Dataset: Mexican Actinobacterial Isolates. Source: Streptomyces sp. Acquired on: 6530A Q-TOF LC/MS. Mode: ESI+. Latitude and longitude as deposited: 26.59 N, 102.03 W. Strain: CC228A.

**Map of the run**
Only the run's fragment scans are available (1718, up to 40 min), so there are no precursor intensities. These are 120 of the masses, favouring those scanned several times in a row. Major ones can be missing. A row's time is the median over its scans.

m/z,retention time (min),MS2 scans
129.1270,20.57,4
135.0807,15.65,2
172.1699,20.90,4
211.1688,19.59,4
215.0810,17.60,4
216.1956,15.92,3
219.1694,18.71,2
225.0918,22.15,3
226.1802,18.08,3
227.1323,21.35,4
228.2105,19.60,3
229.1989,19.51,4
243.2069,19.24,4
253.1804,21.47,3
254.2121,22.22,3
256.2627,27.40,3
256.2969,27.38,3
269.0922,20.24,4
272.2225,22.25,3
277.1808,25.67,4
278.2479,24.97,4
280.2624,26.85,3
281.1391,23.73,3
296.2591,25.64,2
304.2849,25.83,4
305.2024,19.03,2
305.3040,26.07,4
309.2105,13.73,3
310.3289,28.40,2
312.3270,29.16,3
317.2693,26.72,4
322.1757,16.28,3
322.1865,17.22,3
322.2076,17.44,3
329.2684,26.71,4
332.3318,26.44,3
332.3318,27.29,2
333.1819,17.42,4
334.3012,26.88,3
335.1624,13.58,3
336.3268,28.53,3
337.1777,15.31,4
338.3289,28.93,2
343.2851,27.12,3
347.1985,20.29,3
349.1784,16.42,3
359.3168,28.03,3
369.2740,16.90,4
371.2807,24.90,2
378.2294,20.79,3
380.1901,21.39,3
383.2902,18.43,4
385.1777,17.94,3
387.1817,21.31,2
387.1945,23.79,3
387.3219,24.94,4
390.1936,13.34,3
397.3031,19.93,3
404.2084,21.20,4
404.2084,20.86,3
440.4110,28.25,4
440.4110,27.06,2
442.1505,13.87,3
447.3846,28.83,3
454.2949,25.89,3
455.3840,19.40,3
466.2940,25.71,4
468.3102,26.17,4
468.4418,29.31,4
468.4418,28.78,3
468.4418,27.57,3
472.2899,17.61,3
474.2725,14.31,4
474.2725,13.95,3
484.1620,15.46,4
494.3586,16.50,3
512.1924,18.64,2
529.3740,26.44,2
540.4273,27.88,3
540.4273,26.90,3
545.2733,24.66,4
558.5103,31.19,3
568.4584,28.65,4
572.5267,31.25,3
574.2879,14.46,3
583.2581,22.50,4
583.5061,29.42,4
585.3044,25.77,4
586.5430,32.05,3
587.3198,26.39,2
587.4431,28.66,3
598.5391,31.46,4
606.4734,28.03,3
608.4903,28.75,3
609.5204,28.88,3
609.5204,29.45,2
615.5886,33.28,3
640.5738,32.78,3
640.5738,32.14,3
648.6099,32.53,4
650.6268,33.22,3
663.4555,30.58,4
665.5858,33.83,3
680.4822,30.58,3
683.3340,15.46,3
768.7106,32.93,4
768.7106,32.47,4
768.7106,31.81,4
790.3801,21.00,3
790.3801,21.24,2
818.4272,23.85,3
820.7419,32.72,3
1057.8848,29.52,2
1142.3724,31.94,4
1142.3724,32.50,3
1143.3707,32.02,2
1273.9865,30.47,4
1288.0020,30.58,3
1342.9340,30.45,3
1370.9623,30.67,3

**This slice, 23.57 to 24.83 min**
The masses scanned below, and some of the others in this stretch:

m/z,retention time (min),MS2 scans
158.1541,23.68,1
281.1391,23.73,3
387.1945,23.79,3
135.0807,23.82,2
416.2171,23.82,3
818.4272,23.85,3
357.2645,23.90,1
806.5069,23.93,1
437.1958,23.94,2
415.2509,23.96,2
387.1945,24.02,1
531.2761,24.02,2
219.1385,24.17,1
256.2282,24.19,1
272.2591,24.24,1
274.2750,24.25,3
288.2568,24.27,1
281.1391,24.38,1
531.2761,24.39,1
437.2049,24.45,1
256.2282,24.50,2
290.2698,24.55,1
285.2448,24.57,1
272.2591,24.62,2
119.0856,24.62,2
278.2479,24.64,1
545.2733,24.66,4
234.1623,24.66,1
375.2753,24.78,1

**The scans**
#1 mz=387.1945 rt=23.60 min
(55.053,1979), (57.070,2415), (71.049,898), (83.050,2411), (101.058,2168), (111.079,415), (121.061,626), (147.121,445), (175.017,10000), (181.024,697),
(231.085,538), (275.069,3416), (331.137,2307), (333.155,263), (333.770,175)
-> Tentative composition C21H27N2O5+. (p = 0.75).
Peak formulas, by exact mass:
55.053 C4H7+
57.070 C4H9+
71.049 C4H7O+
83.050 C5H7O+
101.058 C5H9O2+
111.079 C7H11O+
121.061 C3H9N2O3+
181.024 C7H5N2O4+
275.069 C13H11N2O5+

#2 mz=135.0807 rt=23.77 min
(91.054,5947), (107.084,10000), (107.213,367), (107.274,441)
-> Ion C9H11O+, likely [M+H]+ of C9H10O; structure open.

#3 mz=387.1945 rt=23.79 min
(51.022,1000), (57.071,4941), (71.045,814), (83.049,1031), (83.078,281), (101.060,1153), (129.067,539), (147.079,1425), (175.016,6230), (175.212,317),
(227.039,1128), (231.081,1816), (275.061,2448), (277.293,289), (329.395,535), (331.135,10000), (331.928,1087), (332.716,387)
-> Losses from the precursor: C4H8 to 331.135. Fragments with one fitting formula: 57.071 C4H9+.

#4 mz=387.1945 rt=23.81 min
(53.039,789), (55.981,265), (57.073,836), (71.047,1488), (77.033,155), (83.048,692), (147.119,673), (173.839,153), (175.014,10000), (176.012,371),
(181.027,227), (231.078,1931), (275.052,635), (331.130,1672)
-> Tentative composition C21H27N2O5+. (p = 0.75).
Peak formulas, by exact mass:
53.039 C4H5+
83.048 C5H7O+
231.078 C12H11N2O3+
331.130 C17H19N2O5+ (loss of C4H8)

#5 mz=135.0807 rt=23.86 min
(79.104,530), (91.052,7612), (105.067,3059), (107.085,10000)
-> Ion C9H11O+, likely [M+H]+ of C9H10O; structure open. (p = 0.86). Class: Benzene and substituted derivatives.
Possible structures for C9H10O [M+H]+ (probability):
3,4-Dimethylbenzaldehyde, Cc1ccc(C=O)cc1C, p=0.15
2,4-Dimethylbenzaldehyde, Cc1ccc(C=O)c(C)c1, p=0.07
3,5-Dimethylbenzaldehyde, Cc1cc(C)cc(C=O)c1, p=0.04
not listed, p=0.74
Peak formulas, by exact mass:
91.052 C7H7+ (loss of C2H4O)
107.085 C8H11+ (loss of CO)

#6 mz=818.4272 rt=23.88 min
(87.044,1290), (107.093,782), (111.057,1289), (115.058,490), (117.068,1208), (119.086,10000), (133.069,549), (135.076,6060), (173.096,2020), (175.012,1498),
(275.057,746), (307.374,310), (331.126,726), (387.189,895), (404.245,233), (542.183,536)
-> Fragments with one fitting formula: 111.057 C5H7N2O+, 87.044 C4H7O2+.

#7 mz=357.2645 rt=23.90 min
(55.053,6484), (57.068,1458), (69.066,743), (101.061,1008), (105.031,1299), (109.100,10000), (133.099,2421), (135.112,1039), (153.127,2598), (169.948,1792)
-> Fragments with one fitting formula: 57.068 C4H9+, 55.053 C4H7+.

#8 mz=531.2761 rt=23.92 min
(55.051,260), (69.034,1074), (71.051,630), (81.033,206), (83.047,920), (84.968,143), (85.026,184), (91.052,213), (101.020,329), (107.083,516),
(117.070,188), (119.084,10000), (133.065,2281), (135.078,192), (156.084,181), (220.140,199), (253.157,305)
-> Ranked ion formulas (unconfirmed): C24H44NaO11+ 0.12.

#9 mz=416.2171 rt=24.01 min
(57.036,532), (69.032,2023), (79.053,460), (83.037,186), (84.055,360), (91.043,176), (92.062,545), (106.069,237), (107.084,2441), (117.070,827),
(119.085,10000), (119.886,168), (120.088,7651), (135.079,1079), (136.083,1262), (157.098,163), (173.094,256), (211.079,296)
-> Ranked ion formulas (unconfirmed): C22H30N3O5+ 0.13.

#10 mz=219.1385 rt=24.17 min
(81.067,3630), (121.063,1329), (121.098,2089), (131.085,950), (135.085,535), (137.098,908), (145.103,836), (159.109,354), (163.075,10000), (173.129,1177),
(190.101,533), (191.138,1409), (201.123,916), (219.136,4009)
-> Tentative composition C14H19O2+. This spectrum alone may not be enough to confirm it. (p = 0.57).
Peak formulas, by exact mass:
131.085 C10H11+ (loss of C4H8O2)
145.103 C11H13+ (loss of C3H6O2)
163.075 C10H11O2+ (loss of C4H8)
219.136 precursor

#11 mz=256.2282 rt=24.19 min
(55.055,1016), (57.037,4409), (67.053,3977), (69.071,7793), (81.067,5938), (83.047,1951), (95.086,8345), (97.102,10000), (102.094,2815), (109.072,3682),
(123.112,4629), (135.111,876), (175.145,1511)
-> Ion formula C15H30NO2+; adduct and structure open. (p = 0.93).
Peak formulas, by exact mass:
55.055 C4H7+
67.053 C5H7+
69.071 C5H9+
95.086 C7H11+
97.102 C7H13+

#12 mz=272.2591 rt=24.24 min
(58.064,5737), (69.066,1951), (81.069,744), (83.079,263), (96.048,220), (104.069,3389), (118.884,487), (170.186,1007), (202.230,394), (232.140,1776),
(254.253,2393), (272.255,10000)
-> Ion C16H34NO2+, likely [M+H]+ of C16H33NO2; structure open. (p = 0.92).
Possible structures for C16H33NO2 [M+H]+ (probability):
2-(Dodecyldimethylammonio)acetate, CCCCCCCCCCCC[N+](C)(C)CC(=O)[O-], p=0.40
dodecyl 2-(dimethylamino)acetate, CCCCCCCCCCCCOC(=O)CN(C)C, p=0.04
not listed, p=0.56
Peak formulas, by exact mass:
58.064 C3H8N+
81.069 C6H9+
104.069 C4H10NO2+

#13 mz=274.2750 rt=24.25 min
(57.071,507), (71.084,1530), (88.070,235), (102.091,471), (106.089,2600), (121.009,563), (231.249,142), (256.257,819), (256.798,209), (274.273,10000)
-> Ion formula C16H36NO2+; adduct and structure open.

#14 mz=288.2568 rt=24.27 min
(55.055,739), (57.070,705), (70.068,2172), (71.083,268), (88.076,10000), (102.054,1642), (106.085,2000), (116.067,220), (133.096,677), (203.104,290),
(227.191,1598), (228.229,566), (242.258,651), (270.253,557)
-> Tentatively Lauryl diethanolamide, CCCCCCCCCCCC(=O)N(CCO)CCO or a related isomer (C16H33NO3, [M+H]+). (p = 0.55).
Possible structures for C16H33NO3 [M+H]+ (probability):
Lauryl diethanolamide, CCCCCCCCCCCC(=O)N(CCO)CCO, p=0.43
not listed, p=0.57
Peak formulas, by exact mass:
55.055 C4H7+
57.070 C4H9+
88.076 C4H10NO+
102.054 C4H8NO2+
106.085 C4H12NO2+

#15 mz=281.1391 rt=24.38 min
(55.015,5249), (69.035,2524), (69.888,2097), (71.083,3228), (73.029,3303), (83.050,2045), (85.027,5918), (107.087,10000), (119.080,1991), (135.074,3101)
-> Tentative composition C15H21O5+. (p = 0.68).
Peak formulas, by exact mass:
69.035 C4H5O+
73.029 C3H5O2+
83.050 C5H7O+
85.027 C4H5O2+
107.087 C8H11+

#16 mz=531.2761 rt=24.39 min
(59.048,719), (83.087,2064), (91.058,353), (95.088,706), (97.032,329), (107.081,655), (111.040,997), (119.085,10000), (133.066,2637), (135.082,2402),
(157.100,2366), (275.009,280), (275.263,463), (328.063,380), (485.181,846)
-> Fragments with one fitting formula: 83.087 C6H11+, 59.048 C3H7O+.

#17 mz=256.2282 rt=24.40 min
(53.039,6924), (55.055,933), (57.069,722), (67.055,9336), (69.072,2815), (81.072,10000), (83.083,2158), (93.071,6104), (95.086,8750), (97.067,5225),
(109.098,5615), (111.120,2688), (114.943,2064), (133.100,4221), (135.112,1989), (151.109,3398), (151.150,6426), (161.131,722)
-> Ion formula C15H30NO2+; adduct and structure open. (p = 0.91).
Peak formulas, by exact mass:
53.039 C4H5+
55.055 C4H7+
57.069 C4H9+
67.055 C5H7+
69.072 C5H9+
81.072 C6H9+
93.071 C7H9+
95.086 C7H11+
133.100 C10H13+
151.150 C11H19+

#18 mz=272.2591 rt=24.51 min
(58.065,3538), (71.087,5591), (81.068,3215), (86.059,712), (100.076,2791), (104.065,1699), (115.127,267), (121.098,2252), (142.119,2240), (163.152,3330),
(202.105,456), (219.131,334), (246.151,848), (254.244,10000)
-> Ion C16H34NO2+, likely [M+H]+ of C16H33NO2; structure open.

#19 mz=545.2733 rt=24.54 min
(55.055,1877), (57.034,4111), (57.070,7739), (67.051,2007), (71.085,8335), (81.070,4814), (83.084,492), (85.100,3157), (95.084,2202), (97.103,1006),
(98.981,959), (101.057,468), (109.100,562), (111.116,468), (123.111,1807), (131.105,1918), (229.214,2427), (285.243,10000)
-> Tentatively the lipid LPI 14:0 (C23H45O12P, [M+H]+). (p = 0.66).
Peak formulas, by exact mass:
55.055 C4H7+
57.034 C3H5O+
57.070 C4H9+
71.085 C5H11+
81.070 C6H9+
83.084 C6H11+
85.100 C6H13+
95.084 C7H11+
97.103 C7H13+
109.100 C8H13+
111.116 C8H15+
131.105 C7H15O2+
229.214 C14H29O2+
285.243 C17H33O3+

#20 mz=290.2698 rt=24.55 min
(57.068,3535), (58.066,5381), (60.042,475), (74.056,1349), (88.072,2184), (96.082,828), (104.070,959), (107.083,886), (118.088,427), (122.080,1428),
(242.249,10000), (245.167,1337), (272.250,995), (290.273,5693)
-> Fragments with one fitting formula: 122.080 C4H12NO3+, 104.070 C4H10NO2+, 58.066 C3H8N+, 57.068 C4H9+. Ranked ion formulas (unconfirmed): C16H36NO3+ 0.43.

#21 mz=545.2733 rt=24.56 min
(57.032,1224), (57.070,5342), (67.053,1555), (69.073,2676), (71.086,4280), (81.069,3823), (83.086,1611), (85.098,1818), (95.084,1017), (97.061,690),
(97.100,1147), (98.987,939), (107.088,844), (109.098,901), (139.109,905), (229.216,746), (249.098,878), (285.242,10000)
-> Tentatively the lipid LPI 14:0 (C23H45O12P, [M+H]+). (p = 0.67).
Peak formulas, by exact mass:
57.032 C3H5O+
57.070 C4H9+
67.053 C5H7+
71.086 C5H11+
81.069 C6H9+
83.086 C6H11+
95.084 C7H11+
97.100 C7H13+
229.216 C14H29O2+
249.098 C10H17O7+
285.242 C17H33O3+

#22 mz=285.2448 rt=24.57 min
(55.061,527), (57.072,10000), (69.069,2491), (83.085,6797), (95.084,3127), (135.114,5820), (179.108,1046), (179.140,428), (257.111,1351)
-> Fragments with one fitting formula: 83.085 C6H11+, 69.069 C5H9+, 57.072 C4H9+.

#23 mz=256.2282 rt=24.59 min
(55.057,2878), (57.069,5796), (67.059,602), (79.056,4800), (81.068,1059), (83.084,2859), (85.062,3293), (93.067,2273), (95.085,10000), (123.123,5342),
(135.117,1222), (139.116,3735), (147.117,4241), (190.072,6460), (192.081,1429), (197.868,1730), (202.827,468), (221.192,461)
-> Ion formula C15H30NO2+; adduct and structure open. Much of the strong signal is not assigned to this ion.

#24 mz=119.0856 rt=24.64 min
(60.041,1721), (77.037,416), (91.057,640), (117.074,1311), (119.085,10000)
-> Ion formula C9H11+; adduct and structure open.

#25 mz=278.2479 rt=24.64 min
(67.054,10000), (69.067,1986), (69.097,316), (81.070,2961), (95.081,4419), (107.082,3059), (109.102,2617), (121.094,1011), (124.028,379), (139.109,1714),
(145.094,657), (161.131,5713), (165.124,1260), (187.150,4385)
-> Tentative composition C18H32NO+. (p = 0.64).
Peak formulas, by exact mass:
67.054 C5H7+
81.070 C6H9+
109.102 C8H13+
161.131 C12H17+

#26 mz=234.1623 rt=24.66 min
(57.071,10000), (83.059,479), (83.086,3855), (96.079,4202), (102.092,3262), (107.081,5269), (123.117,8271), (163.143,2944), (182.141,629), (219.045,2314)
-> Fragments with one fitting formula: 83.086 C6H11+, 57.071 C4H9+.

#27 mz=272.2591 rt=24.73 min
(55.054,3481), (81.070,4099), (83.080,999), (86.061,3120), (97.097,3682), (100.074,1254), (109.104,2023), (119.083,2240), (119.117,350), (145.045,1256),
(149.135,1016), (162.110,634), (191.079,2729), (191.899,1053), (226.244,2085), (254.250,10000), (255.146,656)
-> Ion C16H34NO2+, likely [M+H]+ of C16H33NO2; structure open. (p = 0.72).
Peak formulas, by exact mass:
55.054 C4H7+
81.070 C6H9+
86.061 C4H8NO+
254.250 C16H32NO+ (loss of H2O)

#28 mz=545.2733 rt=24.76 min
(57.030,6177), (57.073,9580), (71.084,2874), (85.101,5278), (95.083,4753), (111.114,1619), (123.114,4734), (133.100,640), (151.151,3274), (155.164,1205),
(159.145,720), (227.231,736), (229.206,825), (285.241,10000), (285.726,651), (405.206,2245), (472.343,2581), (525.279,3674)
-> Tentatively the lipid LPI 14:0 (C23H45O12P, [M+H]+). Much of the strong signal is not assigned to this ion.

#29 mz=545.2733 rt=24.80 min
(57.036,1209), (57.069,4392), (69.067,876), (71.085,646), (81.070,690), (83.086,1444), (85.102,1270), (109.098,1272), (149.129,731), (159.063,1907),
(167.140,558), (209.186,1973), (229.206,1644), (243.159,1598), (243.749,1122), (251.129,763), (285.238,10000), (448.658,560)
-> Tentative composition C23H46O12P+. Much of the strong signal is not assigned to this ion.

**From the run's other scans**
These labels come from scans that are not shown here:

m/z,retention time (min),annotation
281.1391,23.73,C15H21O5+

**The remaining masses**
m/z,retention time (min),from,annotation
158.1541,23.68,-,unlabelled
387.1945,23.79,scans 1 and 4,tentatively C21H27N2O5+
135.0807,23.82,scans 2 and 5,probably C9H10O [M+H]+
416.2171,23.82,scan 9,unlabelled
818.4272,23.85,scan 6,unlabelled
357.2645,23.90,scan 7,unlabelled
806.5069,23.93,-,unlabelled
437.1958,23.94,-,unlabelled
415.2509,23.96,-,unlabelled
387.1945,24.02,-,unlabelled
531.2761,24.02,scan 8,unlabelled
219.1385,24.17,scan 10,tentatively C14H19O2+
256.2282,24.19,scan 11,C15H30NO2+
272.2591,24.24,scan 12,probably C16H33NO2 [M+H]+
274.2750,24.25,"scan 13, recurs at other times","probably C16H36NO2+ (perhaps background, or a peak's tail)"
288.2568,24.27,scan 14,"tentatively Lauryl diethanolamide or an isomer, C16H33NO3 [M+H]+, usually a lab contaminant"
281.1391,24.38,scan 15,tentatively C15H21O5+
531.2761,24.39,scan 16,unlabelled
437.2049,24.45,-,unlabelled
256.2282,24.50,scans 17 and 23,C15H30NO2+
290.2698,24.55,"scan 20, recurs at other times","unlabelled (perhaps background, or a peak's tail)"
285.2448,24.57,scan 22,unlabelled
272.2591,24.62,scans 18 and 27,probably C16H33NO2 [M+H]+
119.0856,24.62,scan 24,probably C9H11+
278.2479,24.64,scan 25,tentatively C18H32NO+
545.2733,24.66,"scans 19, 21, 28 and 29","tentatively LPI 14:0, C23H45O12P [M+H]+"
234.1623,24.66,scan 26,unlabelled
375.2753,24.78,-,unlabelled